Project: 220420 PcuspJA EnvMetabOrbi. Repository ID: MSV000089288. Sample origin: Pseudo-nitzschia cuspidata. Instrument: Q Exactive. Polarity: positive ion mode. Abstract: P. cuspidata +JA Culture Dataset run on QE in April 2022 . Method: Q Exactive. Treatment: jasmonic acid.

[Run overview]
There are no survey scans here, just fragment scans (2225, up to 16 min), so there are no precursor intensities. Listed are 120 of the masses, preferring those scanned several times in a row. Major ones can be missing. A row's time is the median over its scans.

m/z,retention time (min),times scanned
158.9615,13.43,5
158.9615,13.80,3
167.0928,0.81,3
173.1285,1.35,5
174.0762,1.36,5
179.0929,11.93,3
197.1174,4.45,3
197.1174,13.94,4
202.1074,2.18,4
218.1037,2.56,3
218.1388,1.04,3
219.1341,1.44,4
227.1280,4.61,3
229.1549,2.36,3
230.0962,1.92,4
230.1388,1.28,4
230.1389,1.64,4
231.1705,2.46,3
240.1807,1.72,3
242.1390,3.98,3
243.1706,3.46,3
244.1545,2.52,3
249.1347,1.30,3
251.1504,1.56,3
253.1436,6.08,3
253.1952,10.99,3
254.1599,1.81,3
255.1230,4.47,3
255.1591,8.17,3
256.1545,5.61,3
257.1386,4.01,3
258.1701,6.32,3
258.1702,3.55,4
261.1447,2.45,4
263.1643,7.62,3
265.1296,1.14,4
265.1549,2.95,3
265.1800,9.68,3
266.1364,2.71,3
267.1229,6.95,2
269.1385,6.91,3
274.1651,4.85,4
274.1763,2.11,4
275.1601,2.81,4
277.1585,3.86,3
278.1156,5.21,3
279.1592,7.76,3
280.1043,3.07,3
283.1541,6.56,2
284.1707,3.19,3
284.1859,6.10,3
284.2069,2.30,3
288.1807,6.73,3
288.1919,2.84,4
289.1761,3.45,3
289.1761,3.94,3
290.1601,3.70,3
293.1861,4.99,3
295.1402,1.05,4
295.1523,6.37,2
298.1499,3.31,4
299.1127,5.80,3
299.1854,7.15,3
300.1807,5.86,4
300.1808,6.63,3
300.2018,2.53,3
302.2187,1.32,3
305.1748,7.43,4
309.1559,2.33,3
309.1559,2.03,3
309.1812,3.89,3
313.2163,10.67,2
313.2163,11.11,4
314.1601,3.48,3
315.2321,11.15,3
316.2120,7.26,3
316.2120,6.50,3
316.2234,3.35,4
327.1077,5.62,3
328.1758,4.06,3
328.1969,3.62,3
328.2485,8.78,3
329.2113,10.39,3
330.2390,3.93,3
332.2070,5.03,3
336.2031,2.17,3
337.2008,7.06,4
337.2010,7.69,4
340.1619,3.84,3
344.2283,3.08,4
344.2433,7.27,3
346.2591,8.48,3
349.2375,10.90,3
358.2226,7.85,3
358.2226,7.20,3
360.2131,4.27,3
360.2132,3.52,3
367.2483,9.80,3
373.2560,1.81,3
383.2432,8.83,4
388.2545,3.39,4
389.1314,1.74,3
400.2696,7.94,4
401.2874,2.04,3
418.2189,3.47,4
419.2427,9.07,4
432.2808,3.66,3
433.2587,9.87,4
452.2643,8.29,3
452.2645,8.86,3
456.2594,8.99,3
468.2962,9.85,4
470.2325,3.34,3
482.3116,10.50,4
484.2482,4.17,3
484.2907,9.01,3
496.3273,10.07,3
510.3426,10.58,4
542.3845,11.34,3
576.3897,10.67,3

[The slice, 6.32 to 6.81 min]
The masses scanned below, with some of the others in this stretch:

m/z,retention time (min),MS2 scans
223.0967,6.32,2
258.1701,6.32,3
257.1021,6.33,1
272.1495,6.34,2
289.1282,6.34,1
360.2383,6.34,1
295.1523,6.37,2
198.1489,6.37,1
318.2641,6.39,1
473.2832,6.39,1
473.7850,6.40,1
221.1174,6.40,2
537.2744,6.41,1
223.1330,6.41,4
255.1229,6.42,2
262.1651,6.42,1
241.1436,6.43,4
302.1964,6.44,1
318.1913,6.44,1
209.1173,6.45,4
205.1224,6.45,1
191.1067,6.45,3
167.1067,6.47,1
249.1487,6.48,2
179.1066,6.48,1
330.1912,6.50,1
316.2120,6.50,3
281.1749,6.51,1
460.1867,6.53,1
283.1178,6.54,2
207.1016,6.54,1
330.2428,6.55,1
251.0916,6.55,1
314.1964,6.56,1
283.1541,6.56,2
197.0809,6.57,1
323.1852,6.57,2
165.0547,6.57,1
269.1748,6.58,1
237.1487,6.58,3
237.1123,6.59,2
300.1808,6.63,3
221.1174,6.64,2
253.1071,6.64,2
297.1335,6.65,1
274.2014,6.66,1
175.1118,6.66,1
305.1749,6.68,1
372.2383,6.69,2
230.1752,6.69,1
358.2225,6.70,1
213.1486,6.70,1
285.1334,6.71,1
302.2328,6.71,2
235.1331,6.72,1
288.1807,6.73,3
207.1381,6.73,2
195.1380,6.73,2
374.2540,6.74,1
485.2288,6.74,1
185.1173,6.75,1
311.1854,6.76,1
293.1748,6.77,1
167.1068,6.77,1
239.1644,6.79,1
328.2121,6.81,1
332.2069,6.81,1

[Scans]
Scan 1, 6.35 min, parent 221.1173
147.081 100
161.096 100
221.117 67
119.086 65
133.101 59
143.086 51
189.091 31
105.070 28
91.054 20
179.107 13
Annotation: The ion is C13H17O3+.
Peak formulas, by exact mass:
- 91.054 C7H7+
- 105.070 C8H9+
- 119.086 C9H11+
- 143.086 C11H11+ (loss of C2H6O3)
- 147.081 C10H11O+ (loss of C3H6O2)
- 161.096 C11H13O+ (loss of C2H4O2)
- 179.107 C11H15O2+ (loss of C2H2O)
- 189.091 C12H13O2+ (loss of CH4O)
- 221.117 C13H17O3+ precursor

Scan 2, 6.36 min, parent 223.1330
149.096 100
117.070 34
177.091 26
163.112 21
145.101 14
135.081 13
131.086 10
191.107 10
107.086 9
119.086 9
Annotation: The ion is C13H19O3+. May be an in-source fragment.
Peak formulas, by exact mass:
- 107.086 C8H11+
- 117.070 C9H9+
- 119.086 C9H11+
- 135.081 C9H11O+ (loss of C4H8O2)
- 145.101 C11H13+ (loss of C2H6O3)
- 149.096 C10H13O+ (loss of C3H6O2)
- 163.112 C11H15O+ (loss of C2H4O2)
- 177.091 C11H13O2+ (loss of C2H6O)
- 191.107 C12H15O2+ (loss of CH4O)

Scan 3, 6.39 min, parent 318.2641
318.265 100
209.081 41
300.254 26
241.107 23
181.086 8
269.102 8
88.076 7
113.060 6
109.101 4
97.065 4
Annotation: Mass differences fit H2O to 300.254. Fragments with one fitting formula: 113.060 C6H9O2+, 109.101 C8H13+, 97.065 C6H9O+, 88.076 C4H10NO+.

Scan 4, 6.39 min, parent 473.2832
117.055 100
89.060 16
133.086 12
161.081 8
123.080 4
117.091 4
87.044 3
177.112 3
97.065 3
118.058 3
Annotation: Fragments with one fitting formula: 161.081 C7H13O4+, 117.055 C5H9O3+, 89.060 C4H9O2+. Often a marker: 89.060 (polyethylene glycol unit); isomers are possible.

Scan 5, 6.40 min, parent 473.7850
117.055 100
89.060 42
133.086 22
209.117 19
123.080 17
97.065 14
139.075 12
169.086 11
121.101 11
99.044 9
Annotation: Fragments with one fitting formula: 117.055 C5H9O3+, 99.044 C5H7O2+, 97.065 C6H9O+, 89.060 C4H9O2+. Often a marker: 89.060 (polyethylene glycol unit); isomers are possible.

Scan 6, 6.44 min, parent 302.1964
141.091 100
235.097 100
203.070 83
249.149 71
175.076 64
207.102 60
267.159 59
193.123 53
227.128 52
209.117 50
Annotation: C15H28NO5+; most likely C15H24O5 as [M+NH4]+. No structure assigned.
Peak formulas, by exact mass:
- 141.091 C8H13O2+
- 193.123 C12H17O2+
- 207.102 C12H15O3+
- 209.117 C12H17O3+
- 227.128 C12H19O4+ (loss of C3H9NO)
- 249.149 C15H21O3+ (loss of 2 H2O + NH3)
- 267.159 C15H23O4+ (loss of H2O + NH3)

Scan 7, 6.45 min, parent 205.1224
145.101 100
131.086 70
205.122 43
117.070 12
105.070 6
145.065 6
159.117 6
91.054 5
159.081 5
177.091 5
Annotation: The ion is C13H17O2+.
Peak formulas, by exact mass:
- 91.054 C7H7+
- 105.070 C8H9+
- 117.070 C9H9+ (loss of C4H8O2)
- 145.065 C10H9O+ (loss of C3H8O)
- 145.101 C11H13+ (loss of C2H4O2)
- 159.081 C11H11O+ (loss of C2H6O)
- 159.117 C12H15+ (loss of CH2O2)
- 177.091 C11H13O2+ (loss of C2H4)
- 205.122 C13H17O2+ precursor

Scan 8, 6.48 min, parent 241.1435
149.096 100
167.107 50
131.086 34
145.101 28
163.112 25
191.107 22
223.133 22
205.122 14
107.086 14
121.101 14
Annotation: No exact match. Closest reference: 12-hydroxyjasmonic acid, O=C(O)CC1CCC(=O)C1CC=CCCO ([M+H]+ 227.1278), shifted by +14.0157 (+CH2). (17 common, 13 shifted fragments) Ion C13H21O4+, neutral C13H20O4. The scaffold is a hypothesis.
Peak formulas, by exact mass:
- 107.086 C8H11+
- 145.101 C11H13+
- 149.096 C10H13O+ (loss of C3H8O3)
- 163.112 C11H15O+ (loss of C2H6O3)
- 167.107 C10H15O2+ (loss of C3H6O2)
- 191.107 C12H15O2+
- 205.122 C13H17O2+ (loss of 2 H2O)
- 223.133 C13H19O3+ (loss of H2O)

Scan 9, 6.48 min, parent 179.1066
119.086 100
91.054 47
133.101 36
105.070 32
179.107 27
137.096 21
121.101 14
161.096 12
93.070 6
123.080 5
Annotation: The ion is C11H15O2+.
Peak formulas, by exact mass:
- 91.054 C7H7+ (loss of C4H8O2)
- 93.070 C7H9+ (loss of C4H6O2)
- 105.070 C8H9+ (loss of C3H6O2)
- 119.086 C9H11+ (loss of C2H4O2)
- 137.096 C9H13O+ (loss of C2H2O)
- 161.096 C11H13O+ (loss of H2O)
- 179.107 C11H15O2+ precursor

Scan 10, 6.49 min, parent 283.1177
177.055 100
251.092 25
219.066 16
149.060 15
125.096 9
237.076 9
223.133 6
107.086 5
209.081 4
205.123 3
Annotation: C14H19O6+; most likely C14H18O6 as [M+H]+. No structure assigned.
Peak formulas, by exact mass:
- 107.086 C8H11+
- 125.096 C8H13O+
- 149.060 C9H9O2+
- 177.055 C10H9O3+
- 209.081 C11H13O4+ (loss of C3H6O2)
- 219.066 C12H11O4+
- 237.076 C12H13O5+ (loss of C2H6O)
- 251.092 C13H15O5+ (loss of CH4O)

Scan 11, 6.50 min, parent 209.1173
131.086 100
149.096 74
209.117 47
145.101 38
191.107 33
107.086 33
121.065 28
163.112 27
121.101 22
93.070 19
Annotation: The ion is C12H17O3+.
Peak formulas, by exact mass:
- 93.070 C7H9+
- 107.086 C8H11+
- 121.065 C8H9O+ (loss of C4H8O2)
- 145.101 C11H13+ (loss of CH2O2 + H2O)
- 149.096 C10H13O+ (loss of C2H4O2)
- 163.112 C11H15O+ (loss of CH2O2)
- 191.107 C12H15O2+ (loss of H2O)
- 209.117 C12H17O3+ precursor

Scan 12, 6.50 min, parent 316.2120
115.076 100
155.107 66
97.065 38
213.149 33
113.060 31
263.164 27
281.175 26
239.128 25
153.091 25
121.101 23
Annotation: C16H30NO5+; most likely C16H26O5 as [M+NH4]+. No structure assigned.
Peak formulas, by exact mass:
- 97.065 C6H9O+
- 113.060 C6H9O2+
- 115.076 C6H11O2+
- 153.091 C9H13O2+
- 155.107 C9H15O2+
- 213.149 C12H21O3+
- 239.128 C13H19O4+
- 263.164 C16H23O3+ (loss of 2 H2O + NH3)
- 281.175 C16H25O4+ (loss of H2O + NH3)

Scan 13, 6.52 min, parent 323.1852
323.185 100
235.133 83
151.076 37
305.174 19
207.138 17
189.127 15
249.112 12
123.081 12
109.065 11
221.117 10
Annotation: The ion is C18H27O5+.
Peak formulas, by exact mass:
- 109.065 C7H9O+
- 151.076 C9H11O2+
- 189.127 C13H17O+
- 207.138 C13H19O2+
- 221.117 C13H17O3+
- 235.133 C14H19O3+ (loss of C4H8O2)
- 249.112 C14H17O4+ (loss of C4H10O)
- 305.174 C18H25O4+ (loss of H2O)
- 323.185 C18H27O5+ precursor

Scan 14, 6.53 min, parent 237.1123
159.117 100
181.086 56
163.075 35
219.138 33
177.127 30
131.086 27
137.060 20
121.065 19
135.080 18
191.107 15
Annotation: The ion is C13H17O4+.
Peak formulas, by exact mass:
- 121.065 C8H9O+
- 135.080 C9H11O+
- 137.060 C8H9O2+
- 159.117 C12H15+ (loss of CH2O4)
- 163.075 C10H11O2+ (loss of C3H6O2)
- 181.086 C10H13O3+ (loss of C3H4O)
- 191.107 C12H15O2+ (loss of CH2O2)

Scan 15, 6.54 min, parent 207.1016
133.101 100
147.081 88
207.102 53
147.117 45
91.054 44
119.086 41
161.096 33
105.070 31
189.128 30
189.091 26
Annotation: The ion is C12H15O3+.
Peak formulas, by exact mass:
- 91.054 C7H7+
- 105.070 C8H9+
- 119.086 C9H11+ (loss of C3H4O3)
- 147.081 C10H11O+ (loss of C2H4O2)
- 161.096 C11H13O+ (loss of CH2O2)
- 189.091 C12H13O2+ (loss of H2O)
- 207.102 C12H15O3+ precursor

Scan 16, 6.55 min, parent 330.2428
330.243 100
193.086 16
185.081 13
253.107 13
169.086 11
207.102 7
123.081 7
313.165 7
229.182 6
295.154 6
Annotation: Ion formula probably C21H32NO2+.
Peak formulas, by exact mass:
- 229.182 C16H23N+•
- 330.243 C21H32NO2+ precursor

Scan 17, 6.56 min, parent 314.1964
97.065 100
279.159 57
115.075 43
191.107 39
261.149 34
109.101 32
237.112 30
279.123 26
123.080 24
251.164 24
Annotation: The ion is C16H28NO5+.
Peak formulas, by exact mass:
- 97.065 C6H9O+
- 109.101 C8H13+
- 115.075 C6H11O2+
- 237.112 C13H17O4+
- 251.164 C15H23O3+ (loss of CH5NO2)
- 261.149 C16H21O3+ (loss of 2 H2O + NH3)
- 279.159 C16H23O4+ (loss of H2O + NH3)

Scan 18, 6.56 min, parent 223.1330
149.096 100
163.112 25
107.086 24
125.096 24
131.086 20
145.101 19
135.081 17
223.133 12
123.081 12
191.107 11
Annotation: The ion is C13H19O3+.
Peak formulas, by exact mass:
- 107.086 C8H11+
- 125.096 C8H13O+ (loss of C5H6O2)
- 135.081 C9H11O+ (loss of C4H8O2)
- 145.101 C11H13+ (loss of C2H6O3)
- 149.096 C10H13O+ (loss of C3H6O2)
- 163.112 C11H15O+ (loss of C2H4O2)
- 191.107 C12H15O2+ (loss of CH4O)
- 223.133 C13H19O3+ precursor

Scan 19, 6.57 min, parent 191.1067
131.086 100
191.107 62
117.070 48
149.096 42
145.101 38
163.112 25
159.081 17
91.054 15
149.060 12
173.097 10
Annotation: The ion is C12H15O2+. This scan alone may not settle the call.
Peak formulas, by exact mass:
- 91.054 C7H7+
- 117.070 C9H9+ (loss of C3H6O2)
- 145.101 C11H13+ (loss of CH2O2)
- 149.060 C9H9O2+ (loss of C3H6)
- 149.096 C10H13O+ (loss of C2H2O)
- 159.081 C11H11O+ (loss of CH4O)
- 163.112 C11H15O+ (loss of CO)
- 173.097 C12H13O+ (loss of H2O)
- 191.107 C12H15O2+ precursor

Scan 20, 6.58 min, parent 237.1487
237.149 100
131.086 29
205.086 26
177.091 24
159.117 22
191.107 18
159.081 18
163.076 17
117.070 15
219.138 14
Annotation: The ion is C14H21O3+.
Peak formulas, by exact mass:
- 117.070 C9H9+
- 159.081 C11H11O+
- 159.117 C12H15+ (loss of C2H6O3)
- 163.076 C10H11O2+ (loss of C4H10O)
- 177.091 C11H13O2+ (loss of C3H8O)
- 191.107 C12H15O2+ (loss of C2H6O)
- 219.138 C14H19O2+ (loss of H2O)
- 237.149 C14H21O3+ precursor

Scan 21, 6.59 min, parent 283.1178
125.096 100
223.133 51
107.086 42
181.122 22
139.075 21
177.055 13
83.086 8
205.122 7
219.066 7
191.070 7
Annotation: The ion is C14H19O6+.
Peak formulas, by exact mass:
- 83.086 C6H11+
- 107.086 C8H11+
- 125.096 C8H13O+
- 139.075 C8H11O2+
- 177.055 C10H9O3+
- 181.122 C11H17O2+
- 191.070 C11H11O3+ (loss of C3H8O3)
- 205.122 C13H17O2+ (loss of CH2O4)
- 219.066 C12H11O4+

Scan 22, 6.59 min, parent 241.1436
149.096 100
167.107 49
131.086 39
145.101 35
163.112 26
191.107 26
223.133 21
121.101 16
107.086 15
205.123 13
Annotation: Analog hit: 12-hydroxyjasmonic acid | O=C(O)CC1CCC(=O)C1CC=CCCO | [M+H]+ | delta +14.0157 | +CH2. 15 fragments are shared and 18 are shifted. Likely C13H20O4, observed as [M+H]+. Reads as one more CH2 (methylated form or homolog). The formula is firmer than the structure.
Peak formulas, by exact mass:
- 107.086 C8H11+
- 145.101 C11H13+
- 149.096 C10H13O+ (loss of C3H8O3)
- 163.112 C11H15O+ (loss of C2H6O3)
- 167.107 C10H15O2+ (loss of C3H6O2)
- 191.107 C12H15O2+
- 205.123 C13H17O2+ (loss of 2 H2O)
- 223.133 C13H19O3+ (loss of H2O)

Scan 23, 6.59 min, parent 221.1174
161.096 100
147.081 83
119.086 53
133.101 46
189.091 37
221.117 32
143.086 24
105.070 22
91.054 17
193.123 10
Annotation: The ion is C13H17O3+.
Peak formulas, by exact mass:
- 91.054 C7H7+
- 105.070 C8H9+
- 119.086 C9H11+
- 143.086 C11H11+ (loss of C2H6O3)
- 147.081 C10H11O+ (loss of C3H6O2)
- 161.096 C11H13O+ (loss of C2H4O2)
- 189.091 C12H13O2+ (loss of CH4O)
- 193.123 C12H17O2+ (loss of CO)
- 221.117 C13H17O3+ precursor

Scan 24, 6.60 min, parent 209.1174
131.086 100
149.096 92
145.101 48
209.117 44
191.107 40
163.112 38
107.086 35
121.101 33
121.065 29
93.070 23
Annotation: The ion is C12H17O3+.
Peak formulas, by exact mass:
- 93.070 C7H9+
- 107.086 C8H11+
- 121.065 C8H9O+ (loss of C4H8O2)
- 145.101 C11H13+ (loss of CH2O2 + H2O)
- 149.096 C10H13O+ (loss of C2H4O2)
- 163.112 C11H15O+ (loss of CH2O2)
- 191.107 C12H15O2+ (loss of H2O)
- 209.117 C12H17O3+ precursor

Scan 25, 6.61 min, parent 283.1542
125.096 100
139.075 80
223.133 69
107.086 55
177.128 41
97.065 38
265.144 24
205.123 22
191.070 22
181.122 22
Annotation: The ion is C15H23O5+.
Peak formulas, by exact mass:
- 97.065 C6H9O+
- 107.086 C8H11+
- 125.096 C8H13O+
- 139.075 C8H11O2+
- 177.128 C12H17O+
- 181.122 C11H17O2+
- 205.123 C13H17O2+ (loss of C2H6O3)
- 223.133 C13H19O3+ (loss of C2H4O2)
- 265.144 C15H21O4+ (loss of H2O)

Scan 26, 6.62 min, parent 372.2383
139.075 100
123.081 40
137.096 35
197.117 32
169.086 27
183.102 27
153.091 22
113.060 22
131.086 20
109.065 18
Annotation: The ion is C19H34NO6+.
Peak formulas, by exact mass:
- 109.065 C7H9O+
- 113.060 C6H9O2+
- 137.096 C9H13O+
- 139.075 C8H11O2+
- 153.091 C9H13O2+
- 169.086 C9H13O3+
- 183.102 C10H15O3+
- 197.117 C11H17O3+

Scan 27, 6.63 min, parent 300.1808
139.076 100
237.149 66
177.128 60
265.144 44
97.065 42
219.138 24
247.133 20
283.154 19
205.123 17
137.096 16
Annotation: C15H26NO5+; most likely C15H22O5 as [M+NH4]+. No structure assigned.
Peak formulas, by exact mass:
- 97.065 C6H9O+
- 137.096 C9H13O+
- 139.076 C8H11O2+
- 177.128 C12H17O+
- 205.123 C13H17O2+
- 219.138 C14H19O2+
- 237.149 C14H21O3+ (loss of CH5NO2)
- 247.133 C15H19O3+ (loss of 2 H2O + NH3)
- 265.144 C15H21O4+ (loss of H2O + NH3)
- 283.154 C15H23O5+ (loss of NH3)

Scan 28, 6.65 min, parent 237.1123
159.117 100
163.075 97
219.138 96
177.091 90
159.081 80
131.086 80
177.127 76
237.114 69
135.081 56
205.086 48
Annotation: The ion is C13H17O4+.
Peak formulas, by exact mass:
- 135.081 C9H11O+
- 159.081 C11H11O+ (loss of C2H6O3)
- 159.117 C12H15+ (loss of CH2O4)
- 163.075 C10H11O2+ (loss of C3H6O2)
- 177.091 C11H13O2+ (loss of C2H4O2)
- 205.086 C12H13O3+ (loss of CH4O)
- 237.114 C13H17O4+ precursor

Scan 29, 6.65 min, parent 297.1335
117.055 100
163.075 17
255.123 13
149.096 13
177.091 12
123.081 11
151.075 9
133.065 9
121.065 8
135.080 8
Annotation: Ion formula probably C15H21O6+.
Peak formulas, by exact mass:
- 117.055 C5H9O3+
- 121.065 C8H9O+
- 133.065 C9H9O+
- 135.080 C9H11O+
- 149.096 C10H13O+
- 151.075 C9H11O2+
- 163.075 C10H11O2+
- 177.091 C11H13O2+
- 255.123 C13H19O5+ (loss of C2H2O)

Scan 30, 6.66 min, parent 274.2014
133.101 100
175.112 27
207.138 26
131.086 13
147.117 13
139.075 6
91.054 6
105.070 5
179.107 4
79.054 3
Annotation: C14H28NO4+; most likely C14H24O4 as [M+NH4]+. No structure assigned.
Peak formulas, by exact mass:
- 91.054 C7H7+
- 105.070 C8H9+
- 139.075 C8H11O2+
- 147.117 C11H15+
- 175.112 C12H15O+
- 207.138 C13H19O2+

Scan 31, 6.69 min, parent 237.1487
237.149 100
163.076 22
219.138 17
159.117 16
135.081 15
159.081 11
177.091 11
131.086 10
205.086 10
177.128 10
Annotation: The ion is C14H21O3+.
Peak formulas, by exact mass:
- 135.081 C9H11O+
- 159.081 C11H11O+
- 159.117 C12H15+ (loss of C2H6O3)
- 163.076 C10H11O2+ (loss of C4H10O)
- 177.091 C11H13O2+ (loss of C3H8O)
- 177.128 C12H17O+ (loss of C2H4O2)
- 219.138 C14H19O2+ (loss of H2O)
- 237.149 C14H21O3+ precursor

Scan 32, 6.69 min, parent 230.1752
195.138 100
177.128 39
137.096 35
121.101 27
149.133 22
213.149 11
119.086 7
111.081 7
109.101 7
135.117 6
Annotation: C12H24NO3+; most likely C12H20O3 as [M+NH4]+. No structure assigned.
Peak formulas, by exact mass:
- 109.101 C8H13+
- 111.081 C7H11O+
- 119.086 C9H11+
- 135.117 C10H15+
- 137.096 C9H13O+
- 149.133 C11H17+
- 177.128 C12H17O+ (loss of 2 H2O + NH3)
- 195.138 C12H19O2+ (loss of H2O + NH3)
- 213.149 C12H21O3+ (loss of NH3)

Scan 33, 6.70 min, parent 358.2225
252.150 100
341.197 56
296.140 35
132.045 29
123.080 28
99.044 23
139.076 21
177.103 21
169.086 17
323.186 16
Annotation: Ion formula probably C18H32NO6+.

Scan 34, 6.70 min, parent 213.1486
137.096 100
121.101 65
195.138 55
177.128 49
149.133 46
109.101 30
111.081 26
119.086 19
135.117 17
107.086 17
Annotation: Appears at about the same time as scan 32, and together they fit one molecule, C12H20O3, as [M+NH4]+ there and [M+H]+ here. The ion is then C12H21O3+.
Peak formulas, by exact mass:
- 107.086 C8H11+
- 109.101 C8H13+
- 111.081 C7H11O+
- 119.086 C9H11+
- 135.117 C10H15+ (loss of C2H6O3)
- 137.096 C9H13O+ (loss of C3H8O2)
- 149.133 C11H17+ (loss of CH2O2 + H2O)
- 177.128 C12H17O+ (loss of 2 H2O)
- 195.138 C12H19O2+ (loss of H2O)

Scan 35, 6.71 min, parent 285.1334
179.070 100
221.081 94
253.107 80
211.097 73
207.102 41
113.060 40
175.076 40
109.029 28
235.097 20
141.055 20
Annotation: The ion is C14H21O6+.
Peak formulas, by exact mass:
- 109.029 C6H5O2+
- 113.060 C6H9O2+
- 141.055 C7H9O3+
- 175.076 C11H11O2+
- 179.070 C10H11O3+
- 207.102 C12H15O3+ (loss of C2H6O3)
- 211.097 C11H15O4+ (loss of C3H6O2)
- 221.081 C12H13O4+
- 235.097 C13H15O4+
- 253.107 C13H17O5+ (loss of CH4O)

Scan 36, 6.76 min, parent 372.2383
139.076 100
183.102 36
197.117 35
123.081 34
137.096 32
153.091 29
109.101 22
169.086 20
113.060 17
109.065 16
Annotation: C19H34NO6+; most likely C19H30O6 as [M+NH4]+. No structure assigned.
Peak formulas, by exact mass:
- 109.065 C7H9O+
- 109.101 C8H13+
- 113.060 C6H9O2+
- 137.096 C9H13O+
- 139.076 C8H11O2+
- 153.091 C9H13O2+
- 169.086 C9H13O3+
- 183.102 C10H15O3+
- 197.117 C11H17O3+

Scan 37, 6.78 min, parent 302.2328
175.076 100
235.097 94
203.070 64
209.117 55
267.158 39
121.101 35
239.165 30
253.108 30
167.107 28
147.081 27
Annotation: C16H32NO4+; most likely C16H28O4 as [M+NH4]+. No structure assigned. Much of the strong signal is not assigned to this ion.

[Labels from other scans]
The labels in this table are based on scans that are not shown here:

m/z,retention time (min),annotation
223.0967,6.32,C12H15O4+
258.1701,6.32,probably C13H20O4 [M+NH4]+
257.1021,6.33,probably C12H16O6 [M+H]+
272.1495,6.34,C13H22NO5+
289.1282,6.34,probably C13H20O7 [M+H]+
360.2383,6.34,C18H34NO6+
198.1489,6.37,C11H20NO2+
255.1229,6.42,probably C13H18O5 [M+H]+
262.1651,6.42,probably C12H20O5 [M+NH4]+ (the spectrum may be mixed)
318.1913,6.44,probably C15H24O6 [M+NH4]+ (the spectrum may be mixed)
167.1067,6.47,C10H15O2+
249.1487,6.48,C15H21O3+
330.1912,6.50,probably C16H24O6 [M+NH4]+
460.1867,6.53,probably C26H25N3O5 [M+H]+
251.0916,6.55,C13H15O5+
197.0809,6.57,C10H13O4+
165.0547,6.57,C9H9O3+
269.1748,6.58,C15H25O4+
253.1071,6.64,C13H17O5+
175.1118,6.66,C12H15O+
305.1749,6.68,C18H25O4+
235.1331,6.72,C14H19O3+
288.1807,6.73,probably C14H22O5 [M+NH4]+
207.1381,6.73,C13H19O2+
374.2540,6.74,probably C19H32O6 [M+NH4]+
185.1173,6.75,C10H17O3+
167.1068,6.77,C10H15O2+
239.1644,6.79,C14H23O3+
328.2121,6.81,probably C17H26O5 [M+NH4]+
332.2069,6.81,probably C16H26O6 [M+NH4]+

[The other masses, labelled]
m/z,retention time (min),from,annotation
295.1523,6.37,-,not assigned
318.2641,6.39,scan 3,not assigned
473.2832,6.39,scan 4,not assigned
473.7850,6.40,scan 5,not assigned
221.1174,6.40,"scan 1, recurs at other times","C13H17O3+ (perhaps background, or a peak's tail)"
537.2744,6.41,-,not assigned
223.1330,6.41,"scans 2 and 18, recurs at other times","C13H19O3+ (perhaps background, or a peak's tail)"
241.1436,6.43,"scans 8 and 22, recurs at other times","probably C13H20O4 [M+H]+ (perhaps background, or a peak's tail)"
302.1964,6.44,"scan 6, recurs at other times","probably C15H24O5 [M+NH4]+ (perhaps background, or a peak's tail)"
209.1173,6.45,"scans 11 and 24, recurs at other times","C12H17O3+ (perhaps background, or a peak's tail)"
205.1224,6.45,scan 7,C13H17O2+
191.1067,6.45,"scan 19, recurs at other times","probably C12H15O2+ (perhaps background, or a peak's tail)"
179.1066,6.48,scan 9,C11H15O2+
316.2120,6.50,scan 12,probably C16H26O5 [M+NH4]+
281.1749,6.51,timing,probably [M+H-H2O]+ of the molecule that gives 316.2120 (C16H26O5)
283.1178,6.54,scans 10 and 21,probably C14H18O6 [M+H]+
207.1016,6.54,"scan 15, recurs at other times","C12H15O3+ (perhaps background, or a peak's tail)"
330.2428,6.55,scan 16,tentatively C21H32NO2+
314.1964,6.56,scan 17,C16H28NO5+
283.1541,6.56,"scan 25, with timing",probably [M+H]+ of the molecule that gives 300.1808 (C15H22O5)
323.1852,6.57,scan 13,C18H27O5+
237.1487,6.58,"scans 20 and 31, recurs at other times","C14H21O3+ (perhaps background, or a peak's tail)"
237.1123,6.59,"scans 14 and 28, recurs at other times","C13H17O4+ (perhaps background, or a peak's tail)"
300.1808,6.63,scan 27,probably C15H22O5 [M+NH4]+
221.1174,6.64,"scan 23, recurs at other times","C13H17O3+ (perhaps background, or a peak's tail)"
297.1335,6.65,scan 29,tentatively C15H21O6+
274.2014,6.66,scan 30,probably C14H24O4 [M+NH4]+
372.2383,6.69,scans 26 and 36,probably C19H30O6 [M+NH4]+
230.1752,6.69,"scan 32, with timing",probably [M+NH4]+ of the molecule that gives 213.1486 (C12H20O3)
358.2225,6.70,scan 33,tentatively C18H32NO6+
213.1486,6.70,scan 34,probably C12H20O3 [M+H]+
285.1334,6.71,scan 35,C14H21O6+
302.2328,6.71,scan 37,probably C16H28O4 [M+NH4]+ (the spectrum may be mixed)
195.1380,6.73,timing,probably [M+H-H2O]+ of the molecule that gives 213.1486 (C12H20O3)
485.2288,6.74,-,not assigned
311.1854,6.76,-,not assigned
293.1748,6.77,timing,probably [M+H-H2O]+ of the molecule that gives 328.2121 (C17H26O5)

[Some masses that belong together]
- At 6.50 min, 2 masses probably come from one molecule, C16H26O5: 316.2120 [M+NH4]+ and 281.1749 [M+H-H2O]+.
- At 6.63 min, 2 masses probably come from one molecule, C15H22O5: 300.1808 [M+NH4]+ and 283.1541 [M+H]+.
- At 6.70 min, 3 masses probably come from one molecule, C12H20O3: 213.1486 [M+H]+, 230.1752 [M+NH4]+ and 195.1380 [M+H-H2O]+.
- At 6.81 min, 2 masses probably come from one molecule, C17H26O5: 328.2121 [M+NH4]+ and 293.1748 [M+H-H2O]+.